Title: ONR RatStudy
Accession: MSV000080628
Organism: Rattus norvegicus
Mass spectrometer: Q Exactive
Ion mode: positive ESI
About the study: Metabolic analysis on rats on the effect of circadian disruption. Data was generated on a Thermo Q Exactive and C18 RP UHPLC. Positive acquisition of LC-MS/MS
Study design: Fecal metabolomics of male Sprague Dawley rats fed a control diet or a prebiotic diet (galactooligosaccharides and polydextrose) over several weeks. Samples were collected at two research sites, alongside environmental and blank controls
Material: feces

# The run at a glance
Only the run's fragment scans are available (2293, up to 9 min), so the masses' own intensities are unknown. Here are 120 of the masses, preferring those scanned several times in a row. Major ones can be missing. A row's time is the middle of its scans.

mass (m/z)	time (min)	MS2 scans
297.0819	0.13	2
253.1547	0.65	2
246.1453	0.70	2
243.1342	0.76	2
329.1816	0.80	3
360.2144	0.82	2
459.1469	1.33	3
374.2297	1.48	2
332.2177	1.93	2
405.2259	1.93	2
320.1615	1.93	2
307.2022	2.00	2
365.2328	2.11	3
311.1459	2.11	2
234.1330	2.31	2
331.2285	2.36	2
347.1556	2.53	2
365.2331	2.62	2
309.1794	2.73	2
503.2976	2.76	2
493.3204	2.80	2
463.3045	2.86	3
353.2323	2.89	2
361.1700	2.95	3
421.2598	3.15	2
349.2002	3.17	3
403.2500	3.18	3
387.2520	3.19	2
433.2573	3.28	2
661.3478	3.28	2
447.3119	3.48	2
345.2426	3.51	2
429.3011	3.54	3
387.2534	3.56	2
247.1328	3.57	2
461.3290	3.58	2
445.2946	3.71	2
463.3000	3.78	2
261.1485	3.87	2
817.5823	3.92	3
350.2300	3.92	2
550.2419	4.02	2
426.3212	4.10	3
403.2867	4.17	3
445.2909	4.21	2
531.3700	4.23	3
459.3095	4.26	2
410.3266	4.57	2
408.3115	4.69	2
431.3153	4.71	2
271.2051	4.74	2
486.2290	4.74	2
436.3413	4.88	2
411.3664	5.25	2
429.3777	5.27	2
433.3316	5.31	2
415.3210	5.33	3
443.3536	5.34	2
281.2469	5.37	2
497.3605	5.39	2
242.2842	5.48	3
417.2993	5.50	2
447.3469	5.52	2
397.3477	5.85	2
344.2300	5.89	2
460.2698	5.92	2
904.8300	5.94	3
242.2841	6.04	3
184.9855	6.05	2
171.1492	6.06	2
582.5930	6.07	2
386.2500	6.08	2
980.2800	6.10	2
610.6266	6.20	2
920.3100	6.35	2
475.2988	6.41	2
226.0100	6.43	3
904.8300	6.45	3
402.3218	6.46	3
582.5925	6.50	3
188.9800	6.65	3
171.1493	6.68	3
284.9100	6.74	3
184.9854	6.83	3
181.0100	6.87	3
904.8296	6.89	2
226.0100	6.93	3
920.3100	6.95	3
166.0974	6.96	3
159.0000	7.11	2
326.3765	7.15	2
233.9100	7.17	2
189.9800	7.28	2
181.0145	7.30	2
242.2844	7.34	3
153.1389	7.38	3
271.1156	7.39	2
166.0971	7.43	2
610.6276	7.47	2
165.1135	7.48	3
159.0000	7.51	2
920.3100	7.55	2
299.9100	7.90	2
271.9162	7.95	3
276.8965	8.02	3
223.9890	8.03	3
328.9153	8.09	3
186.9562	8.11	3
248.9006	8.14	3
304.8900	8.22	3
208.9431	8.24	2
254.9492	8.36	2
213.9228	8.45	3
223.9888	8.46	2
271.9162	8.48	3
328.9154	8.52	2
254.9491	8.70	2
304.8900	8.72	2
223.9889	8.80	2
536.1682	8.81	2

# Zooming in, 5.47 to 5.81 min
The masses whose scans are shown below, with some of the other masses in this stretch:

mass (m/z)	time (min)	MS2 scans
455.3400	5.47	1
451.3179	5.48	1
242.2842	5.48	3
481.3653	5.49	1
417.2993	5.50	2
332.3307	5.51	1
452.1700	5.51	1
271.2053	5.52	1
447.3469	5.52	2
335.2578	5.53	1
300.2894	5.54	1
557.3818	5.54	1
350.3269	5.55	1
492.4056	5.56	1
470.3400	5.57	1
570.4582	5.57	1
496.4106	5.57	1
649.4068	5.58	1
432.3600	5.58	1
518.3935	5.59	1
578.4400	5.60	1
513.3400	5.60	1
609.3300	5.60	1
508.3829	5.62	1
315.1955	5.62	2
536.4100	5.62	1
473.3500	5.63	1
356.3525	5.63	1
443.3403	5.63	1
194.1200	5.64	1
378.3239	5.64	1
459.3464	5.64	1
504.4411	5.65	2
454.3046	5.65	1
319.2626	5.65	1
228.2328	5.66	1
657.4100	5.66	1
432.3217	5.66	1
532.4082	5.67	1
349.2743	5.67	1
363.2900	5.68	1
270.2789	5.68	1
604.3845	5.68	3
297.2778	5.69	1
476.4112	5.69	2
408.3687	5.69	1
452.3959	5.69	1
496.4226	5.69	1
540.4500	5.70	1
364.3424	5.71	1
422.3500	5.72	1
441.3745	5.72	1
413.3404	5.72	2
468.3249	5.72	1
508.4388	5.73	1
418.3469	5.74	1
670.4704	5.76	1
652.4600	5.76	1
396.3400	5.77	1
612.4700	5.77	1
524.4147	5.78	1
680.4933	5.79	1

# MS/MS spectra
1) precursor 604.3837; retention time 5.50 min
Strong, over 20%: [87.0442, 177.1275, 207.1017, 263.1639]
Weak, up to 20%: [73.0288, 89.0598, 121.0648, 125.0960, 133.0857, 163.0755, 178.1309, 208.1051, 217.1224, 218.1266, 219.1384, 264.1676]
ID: [M+NH4]+ of C34H50O8, probably Cc1cc(CCC(=O)OCCOCCOCCOC(=O)CCc2cc(C)c(O)c(C(C)(C)C)c2)cc(C(C)(C)C)c1O. (p = 0.85).
Candidates for C34H50O8 [M+NH4]+, with the chance of each: Cc1cc(CCC(=O)OCCOCCOCCOC(=O)CCc2cc(C)c(O)c(C(C)(C)C)c2)cc(C(C)(C)C)c1O: 0.85 | other: 0.15

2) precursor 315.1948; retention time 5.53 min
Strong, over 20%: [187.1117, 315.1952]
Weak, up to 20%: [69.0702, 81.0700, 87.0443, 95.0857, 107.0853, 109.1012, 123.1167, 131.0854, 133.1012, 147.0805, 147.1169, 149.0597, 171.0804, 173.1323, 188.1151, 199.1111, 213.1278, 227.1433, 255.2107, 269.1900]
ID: Losses from the precursor: CH2O2 to 269.1900. The ion is C20H27O3+. A better scan would help confirm this. (p = 0.96)

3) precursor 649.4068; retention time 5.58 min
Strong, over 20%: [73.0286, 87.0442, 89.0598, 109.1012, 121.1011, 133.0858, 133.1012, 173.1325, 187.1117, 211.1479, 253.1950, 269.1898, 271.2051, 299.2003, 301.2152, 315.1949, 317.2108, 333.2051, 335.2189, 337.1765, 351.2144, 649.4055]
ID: By mass alone: 173.1325 C13H17+, 133.1012 C10H13+, 109.1012 C8H13+, 89.0598 C4H9O2+, 73.0286 C3H5O2+. No confident formula. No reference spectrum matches.

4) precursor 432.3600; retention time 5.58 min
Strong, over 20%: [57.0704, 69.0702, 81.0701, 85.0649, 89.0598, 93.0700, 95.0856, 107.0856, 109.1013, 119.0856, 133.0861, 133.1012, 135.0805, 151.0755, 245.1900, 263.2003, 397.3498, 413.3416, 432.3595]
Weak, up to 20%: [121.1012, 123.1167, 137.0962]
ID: By mass alone: 133.1012 C10H13+, 119.0856 C9H11+, 109.1013 C8H13+, 95.0856 C7H11+, 81.0701 C6H9+. No confident formula. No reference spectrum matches.

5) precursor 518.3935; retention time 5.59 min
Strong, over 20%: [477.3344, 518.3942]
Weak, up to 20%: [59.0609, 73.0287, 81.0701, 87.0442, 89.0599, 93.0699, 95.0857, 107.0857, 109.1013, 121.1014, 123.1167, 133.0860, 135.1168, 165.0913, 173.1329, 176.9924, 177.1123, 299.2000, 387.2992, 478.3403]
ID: Ion formula probably C28H53N3NaO4+. Another ion of the same compound would help confirm this. (p = 0.74)

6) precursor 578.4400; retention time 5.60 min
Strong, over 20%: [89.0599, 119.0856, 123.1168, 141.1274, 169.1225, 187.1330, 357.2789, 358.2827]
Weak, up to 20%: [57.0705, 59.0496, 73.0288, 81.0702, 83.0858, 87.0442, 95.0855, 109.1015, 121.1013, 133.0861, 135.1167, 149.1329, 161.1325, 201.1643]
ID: By mass alone: 135.1167 C10H15+, 123.1168 C9H15+, 119.0856 C9H11+, 89.0599 C4H9O2+, 81.0702 C6H9+. No confident formula. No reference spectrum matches.

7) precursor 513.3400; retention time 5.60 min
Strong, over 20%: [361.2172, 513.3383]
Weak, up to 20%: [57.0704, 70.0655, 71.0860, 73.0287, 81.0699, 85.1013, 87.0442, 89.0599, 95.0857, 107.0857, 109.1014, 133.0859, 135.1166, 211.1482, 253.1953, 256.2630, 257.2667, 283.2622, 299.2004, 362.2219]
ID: By mass alone: 135.1166 C10H15+, 109.1014 C8H13+, 89.0599 C4H9O2+, 81.0699 C6H9+, 57.0704 C4H9+. No confident formula. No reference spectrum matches.

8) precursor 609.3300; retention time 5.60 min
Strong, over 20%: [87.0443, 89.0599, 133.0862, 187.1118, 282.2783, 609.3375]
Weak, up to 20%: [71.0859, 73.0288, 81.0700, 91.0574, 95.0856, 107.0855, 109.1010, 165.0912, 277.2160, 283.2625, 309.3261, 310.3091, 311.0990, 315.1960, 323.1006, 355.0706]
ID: By mass alone: 95.0856 C7H11+, 89.0599 C4H9O2+, 87.0443 C4H7O2+, 73.0288 C3H5O2+, 71.0859 C5H11+. No confident formula. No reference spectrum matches.

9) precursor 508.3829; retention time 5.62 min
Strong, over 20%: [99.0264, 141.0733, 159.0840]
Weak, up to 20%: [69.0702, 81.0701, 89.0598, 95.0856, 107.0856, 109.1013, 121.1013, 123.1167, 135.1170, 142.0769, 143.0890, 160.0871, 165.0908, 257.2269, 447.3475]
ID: Ranked ion formulas (unconfirmed): C30H54NO3S+ 0.14. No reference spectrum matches.

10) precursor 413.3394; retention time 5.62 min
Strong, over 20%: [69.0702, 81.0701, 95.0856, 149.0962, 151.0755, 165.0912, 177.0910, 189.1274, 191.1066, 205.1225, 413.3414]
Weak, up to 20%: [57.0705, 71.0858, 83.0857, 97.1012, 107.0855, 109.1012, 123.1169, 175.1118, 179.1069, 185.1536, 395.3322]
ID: Ion formula probably C28H45O2+. A better scan would help confirm this. (p = 0.84).
Candidates for C28H44O2 [M+H]+, with the chance of each: CC(C)=CCCC(C)CCCC(C)=CCCC1(C)CCc2cc(O)c(C)c(C)c2O1: 0.22 | CC(=CCCC1(C)CCc2c(C)c(O)cc(C)c2O1)CCC=C(C)CCCC(C)C: 0.13 | C=CC(C(C)CCC=C(C)CCCC(C)C)C1(C)CCc2c(C)c(O)cc(C)c2O1: 0.03 | other: 0.62

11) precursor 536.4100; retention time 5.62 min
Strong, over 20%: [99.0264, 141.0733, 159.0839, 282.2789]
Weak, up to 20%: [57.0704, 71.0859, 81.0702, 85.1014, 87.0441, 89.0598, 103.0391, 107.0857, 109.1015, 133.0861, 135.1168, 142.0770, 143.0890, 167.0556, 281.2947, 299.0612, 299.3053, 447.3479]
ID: By mass alone: 109.1015 C8H13+, 89.0598 C4H9O2+, 87.0441 C4H7O2+. No confident formula. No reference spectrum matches.

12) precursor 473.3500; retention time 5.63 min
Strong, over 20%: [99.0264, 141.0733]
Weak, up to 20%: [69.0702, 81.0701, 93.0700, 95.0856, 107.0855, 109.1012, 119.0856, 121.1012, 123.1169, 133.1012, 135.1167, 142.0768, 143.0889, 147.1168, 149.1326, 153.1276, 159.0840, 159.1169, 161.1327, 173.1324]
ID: By mass alone: 123.1169 C9H15+, 109.1012 C8H13+, 107.0855 C8H11+, 95.0856 C7H11+, 81.0701 C6H9+. No confident formula. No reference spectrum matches.

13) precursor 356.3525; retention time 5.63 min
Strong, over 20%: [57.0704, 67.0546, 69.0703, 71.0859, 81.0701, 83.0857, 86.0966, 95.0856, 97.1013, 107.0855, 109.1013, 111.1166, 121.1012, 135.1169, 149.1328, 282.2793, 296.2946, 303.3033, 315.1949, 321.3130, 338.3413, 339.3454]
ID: Ion C22H46NO2+, likely [M+H]+ of C22H45NO2; structure open. (p = 0.82)

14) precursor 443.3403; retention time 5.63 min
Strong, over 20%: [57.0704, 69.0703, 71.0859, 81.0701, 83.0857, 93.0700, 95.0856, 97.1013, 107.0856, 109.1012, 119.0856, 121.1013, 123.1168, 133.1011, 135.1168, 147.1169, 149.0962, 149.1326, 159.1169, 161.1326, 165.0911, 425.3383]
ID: By mass alone: 135.1168 C10H15+, 109.1012 C8H13+, 95.0856 C7H11+, 81.0701 C6H9+, 69.0703 C5H9+. No confident formula. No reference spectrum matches.

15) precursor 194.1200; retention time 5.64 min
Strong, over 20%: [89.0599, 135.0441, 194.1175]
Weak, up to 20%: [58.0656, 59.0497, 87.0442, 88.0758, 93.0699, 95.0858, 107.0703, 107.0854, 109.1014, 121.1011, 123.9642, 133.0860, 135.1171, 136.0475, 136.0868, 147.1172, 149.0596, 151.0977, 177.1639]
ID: Ion C11H16NO2+, likely [M+H]+ of C11H15NO2; structure open. (p = 0.85).
Candidates for C11H15NO2 [M+H]+, with the chance of each: 4-[2-(methylamino)propyl]benzoic acid, CNC(C)Cc1ccc(C(=O)O)cc1: 0.11 | other: 0.89

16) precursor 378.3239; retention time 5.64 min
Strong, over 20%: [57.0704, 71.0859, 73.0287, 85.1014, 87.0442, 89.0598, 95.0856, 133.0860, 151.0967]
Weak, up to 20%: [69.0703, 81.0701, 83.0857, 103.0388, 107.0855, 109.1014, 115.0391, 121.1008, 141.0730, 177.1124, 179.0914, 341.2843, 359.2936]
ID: Ion C20H44NO5+, likely [M+NH4]+ of C20H40O5; structure open. A better scan would help confirm this. (p = 0.73).
Candidates for C20H40O5 [M+NH4]+, with the chance of each: CCCCCCCCCCCCCOCCOCCOCCOC=O (in silico): 0.12 | other: 0.88

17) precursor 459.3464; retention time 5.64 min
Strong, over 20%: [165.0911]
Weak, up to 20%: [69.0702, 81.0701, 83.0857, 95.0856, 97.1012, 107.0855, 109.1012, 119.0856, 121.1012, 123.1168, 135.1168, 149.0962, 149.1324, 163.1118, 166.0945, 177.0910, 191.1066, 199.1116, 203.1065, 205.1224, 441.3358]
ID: The ion is C29H47O4+. (p = 1.00)

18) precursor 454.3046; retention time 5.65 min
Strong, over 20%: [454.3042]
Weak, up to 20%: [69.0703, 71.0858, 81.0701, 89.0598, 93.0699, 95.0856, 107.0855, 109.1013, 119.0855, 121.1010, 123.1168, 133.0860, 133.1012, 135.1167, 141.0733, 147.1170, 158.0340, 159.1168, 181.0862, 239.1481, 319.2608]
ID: By mass alone: 109.1013 C8H13+, 107.0855 C8H11+, 95.0856 C7H11+, 89.0598 C4H9O2+, 81.0701 C6H9+. No confident formula. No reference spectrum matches.

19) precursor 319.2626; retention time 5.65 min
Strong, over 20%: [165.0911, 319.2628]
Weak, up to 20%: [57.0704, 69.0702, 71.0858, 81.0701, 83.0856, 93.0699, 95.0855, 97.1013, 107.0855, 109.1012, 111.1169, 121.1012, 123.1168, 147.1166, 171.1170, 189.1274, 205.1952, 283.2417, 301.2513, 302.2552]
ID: The ion is C21H35O2+. (p = 0.95)

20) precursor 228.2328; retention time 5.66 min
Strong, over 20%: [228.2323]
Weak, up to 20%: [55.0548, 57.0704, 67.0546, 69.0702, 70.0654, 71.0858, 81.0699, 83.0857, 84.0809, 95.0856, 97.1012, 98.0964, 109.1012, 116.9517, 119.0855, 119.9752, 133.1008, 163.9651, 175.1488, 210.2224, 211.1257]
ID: Losses from the precursor: H2O to 210.2224. Ion C14H30NO+, likely [M+H]+ of C14H29NO; structure open. (p = 0.86)

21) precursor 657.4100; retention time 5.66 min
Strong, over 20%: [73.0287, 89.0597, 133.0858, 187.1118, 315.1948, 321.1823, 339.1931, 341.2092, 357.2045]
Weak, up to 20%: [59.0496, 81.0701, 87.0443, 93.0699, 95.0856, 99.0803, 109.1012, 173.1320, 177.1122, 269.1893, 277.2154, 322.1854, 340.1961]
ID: Ion formula probably C40H58NaO6+. Another ion of the same compound would help confirm this. (p = 0.70)

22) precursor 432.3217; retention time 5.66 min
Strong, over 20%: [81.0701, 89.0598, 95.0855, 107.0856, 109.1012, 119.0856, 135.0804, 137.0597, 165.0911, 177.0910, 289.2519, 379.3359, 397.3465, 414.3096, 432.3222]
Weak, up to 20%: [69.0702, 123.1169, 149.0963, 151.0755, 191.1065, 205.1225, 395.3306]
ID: Losses from the precursor: H2O to 414.3096. Ion formula probably C27H43O4+. The selected precursor is its M+1 isotope peak. (p = 0.64)

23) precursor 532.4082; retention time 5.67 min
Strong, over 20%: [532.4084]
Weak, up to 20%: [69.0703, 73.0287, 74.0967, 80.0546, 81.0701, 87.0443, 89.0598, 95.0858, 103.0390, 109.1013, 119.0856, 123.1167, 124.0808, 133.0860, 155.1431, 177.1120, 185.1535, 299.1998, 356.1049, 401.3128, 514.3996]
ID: Losses from the precursor: H2O to 514.3996. Ion C29H55N3NaO4+, likely [M+Na]+ of C29H55N3O4; structure open. Another ion of the same compound would help confirm this. (p = 0.77)

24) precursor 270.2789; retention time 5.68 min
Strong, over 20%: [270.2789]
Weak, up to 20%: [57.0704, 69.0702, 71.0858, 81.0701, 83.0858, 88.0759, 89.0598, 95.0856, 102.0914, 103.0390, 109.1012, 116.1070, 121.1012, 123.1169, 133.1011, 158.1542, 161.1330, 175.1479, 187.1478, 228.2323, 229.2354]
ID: Ion C17H36NO+, likely [M+H]+ of C17H35NO; structure open. (p = 0.93)

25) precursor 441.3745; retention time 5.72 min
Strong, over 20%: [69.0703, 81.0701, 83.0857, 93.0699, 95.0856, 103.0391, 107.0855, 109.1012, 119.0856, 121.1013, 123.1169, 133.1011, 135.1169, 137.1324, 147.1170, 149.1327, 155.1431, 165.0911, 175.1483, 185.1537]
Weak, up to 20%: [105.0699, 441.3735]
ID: The ion is C30H49O2+. (p = 1.00)

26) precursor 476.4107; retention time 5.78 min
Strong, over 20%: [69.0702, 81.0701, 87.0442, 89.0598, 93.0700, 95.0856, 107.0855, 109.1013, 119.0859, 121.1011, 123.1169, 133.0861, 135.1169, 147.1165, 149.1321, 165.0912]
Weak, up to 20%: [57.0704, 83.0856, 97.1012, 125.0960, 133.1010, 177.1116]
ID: Ion C30H54NO3+, likely [M+NH4]+ of C30H50O3; structure open. (p = 0.93)

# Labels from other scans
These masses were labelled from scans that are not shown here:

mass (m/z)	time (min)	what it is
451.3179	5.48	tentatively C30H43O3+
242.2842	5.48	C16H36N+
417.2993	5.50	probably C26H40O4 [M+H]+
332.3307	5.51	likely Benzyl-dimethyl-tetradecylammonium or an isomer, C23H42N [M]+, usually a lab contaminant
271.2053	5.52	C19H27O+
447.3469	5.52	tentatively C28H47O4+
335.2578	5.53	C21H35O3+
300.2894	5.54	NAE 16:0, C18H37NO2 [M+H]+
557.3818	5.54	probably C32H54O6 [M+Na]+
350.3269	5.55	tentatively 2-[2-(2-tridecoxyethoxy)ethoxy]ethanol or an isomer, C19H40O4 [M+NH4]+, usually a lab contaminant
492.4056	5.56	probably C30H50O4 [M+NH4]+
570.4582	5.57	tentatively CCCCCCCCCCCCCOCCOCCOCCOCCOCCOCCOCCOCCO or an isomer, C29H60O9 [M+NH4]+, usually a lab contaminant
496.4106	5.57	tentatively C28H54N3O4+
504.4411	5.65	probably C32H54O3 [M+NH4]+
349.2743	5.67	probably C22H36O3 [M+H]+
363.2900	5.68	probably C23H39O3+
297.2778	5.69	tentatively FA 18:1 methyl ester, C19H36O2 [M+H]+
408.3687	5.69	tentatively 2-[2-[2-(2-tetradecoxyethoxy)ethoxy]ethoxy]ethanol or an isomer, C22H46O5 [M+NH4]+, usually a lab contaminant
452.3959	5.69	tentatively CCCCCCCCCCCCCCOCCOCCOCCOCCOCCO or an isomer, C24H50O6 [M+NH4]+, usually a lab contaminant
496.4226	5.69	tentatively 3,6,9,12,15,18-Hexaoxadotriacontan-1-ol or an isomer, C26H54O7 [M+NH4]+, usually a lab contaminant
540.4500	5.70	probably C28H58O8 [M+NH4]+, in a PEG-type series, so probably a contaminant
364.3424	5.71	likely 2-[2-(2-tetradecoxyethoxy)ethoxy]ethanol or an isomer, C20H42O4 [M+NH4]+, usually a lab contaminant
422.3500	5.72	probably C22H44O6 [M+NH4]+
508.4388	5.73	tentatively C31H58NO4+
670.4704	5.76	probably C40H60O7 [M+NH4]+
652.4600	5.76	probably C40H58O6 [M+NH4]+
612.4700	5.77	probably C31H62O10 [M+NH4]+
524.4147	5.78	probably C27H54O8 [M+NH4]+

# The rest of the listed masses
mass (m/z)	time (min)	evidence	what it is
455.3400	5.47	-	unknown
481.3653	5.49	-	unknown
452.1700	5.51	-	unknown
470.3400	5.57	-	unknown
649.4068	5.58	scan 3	unknown
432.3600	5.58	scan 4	unknown
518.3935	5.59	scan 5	tentatively C28H53N3NaO4+
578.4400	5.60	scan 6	unknown
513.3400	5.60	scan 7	unknown
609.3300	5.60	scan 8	unknown
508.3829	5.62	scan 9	unknown
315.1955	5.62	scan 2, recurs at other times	probably C20H27O3+ (perhaps background, or a peak's tail)
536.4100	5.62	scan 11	unknown
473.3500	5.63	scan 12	unknown
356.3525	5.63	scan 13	probably C22H45NO2 [M+H]+
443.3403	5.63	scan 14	unknown
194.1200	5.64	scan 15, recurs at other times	probably C11H15NO2 [M+H]+ (perhaps background, or a peak's tail)
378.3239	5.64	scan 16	probably C20H40O5 [M+NH4]+
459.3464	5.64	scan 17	C29H47O4+
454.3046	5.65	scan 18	unknown
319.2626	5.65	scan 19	C21H35O2+
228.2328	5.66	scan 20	probably C14H29NO [M+H]+
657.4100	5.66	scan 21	tentatively C40H58NaO6+
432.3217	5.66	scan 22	perhaps an isotope peak of C27H43O4+
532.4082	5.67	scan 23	probably C29H55N3O4 [M+Na]+
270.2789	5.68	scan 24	probably C17H35NO [M+H]+
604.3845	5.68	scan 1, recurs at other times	likely Cc1cc(CCC(=O)OCCOCCOCCOC(=O)CCc2cc(C)c(O)c(C(C)(C)C)c2)cc(C(C)(C)C)c1O, C34H50O8 [M+NH4]+, usually a lab contaminant (perhaps background, or a peak's tail)
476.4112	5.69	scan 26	probably C30H50O3 [M+NH4]+
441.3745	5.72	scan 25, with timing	probably [M+H-H2O]+ of the molecule that gives 476.4112 (C30H50O3)
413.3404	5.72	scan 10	tentatively C28H45O2+
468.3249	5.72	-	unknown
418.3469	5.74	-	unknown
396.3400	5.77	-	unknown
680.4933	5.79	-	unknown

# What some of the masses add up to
- At 5.69 min, 2 masses probably come from one molecule, C30H50O3: 476.4112 [M+NH4]+ and 441.3745 [M+H-H2O]+.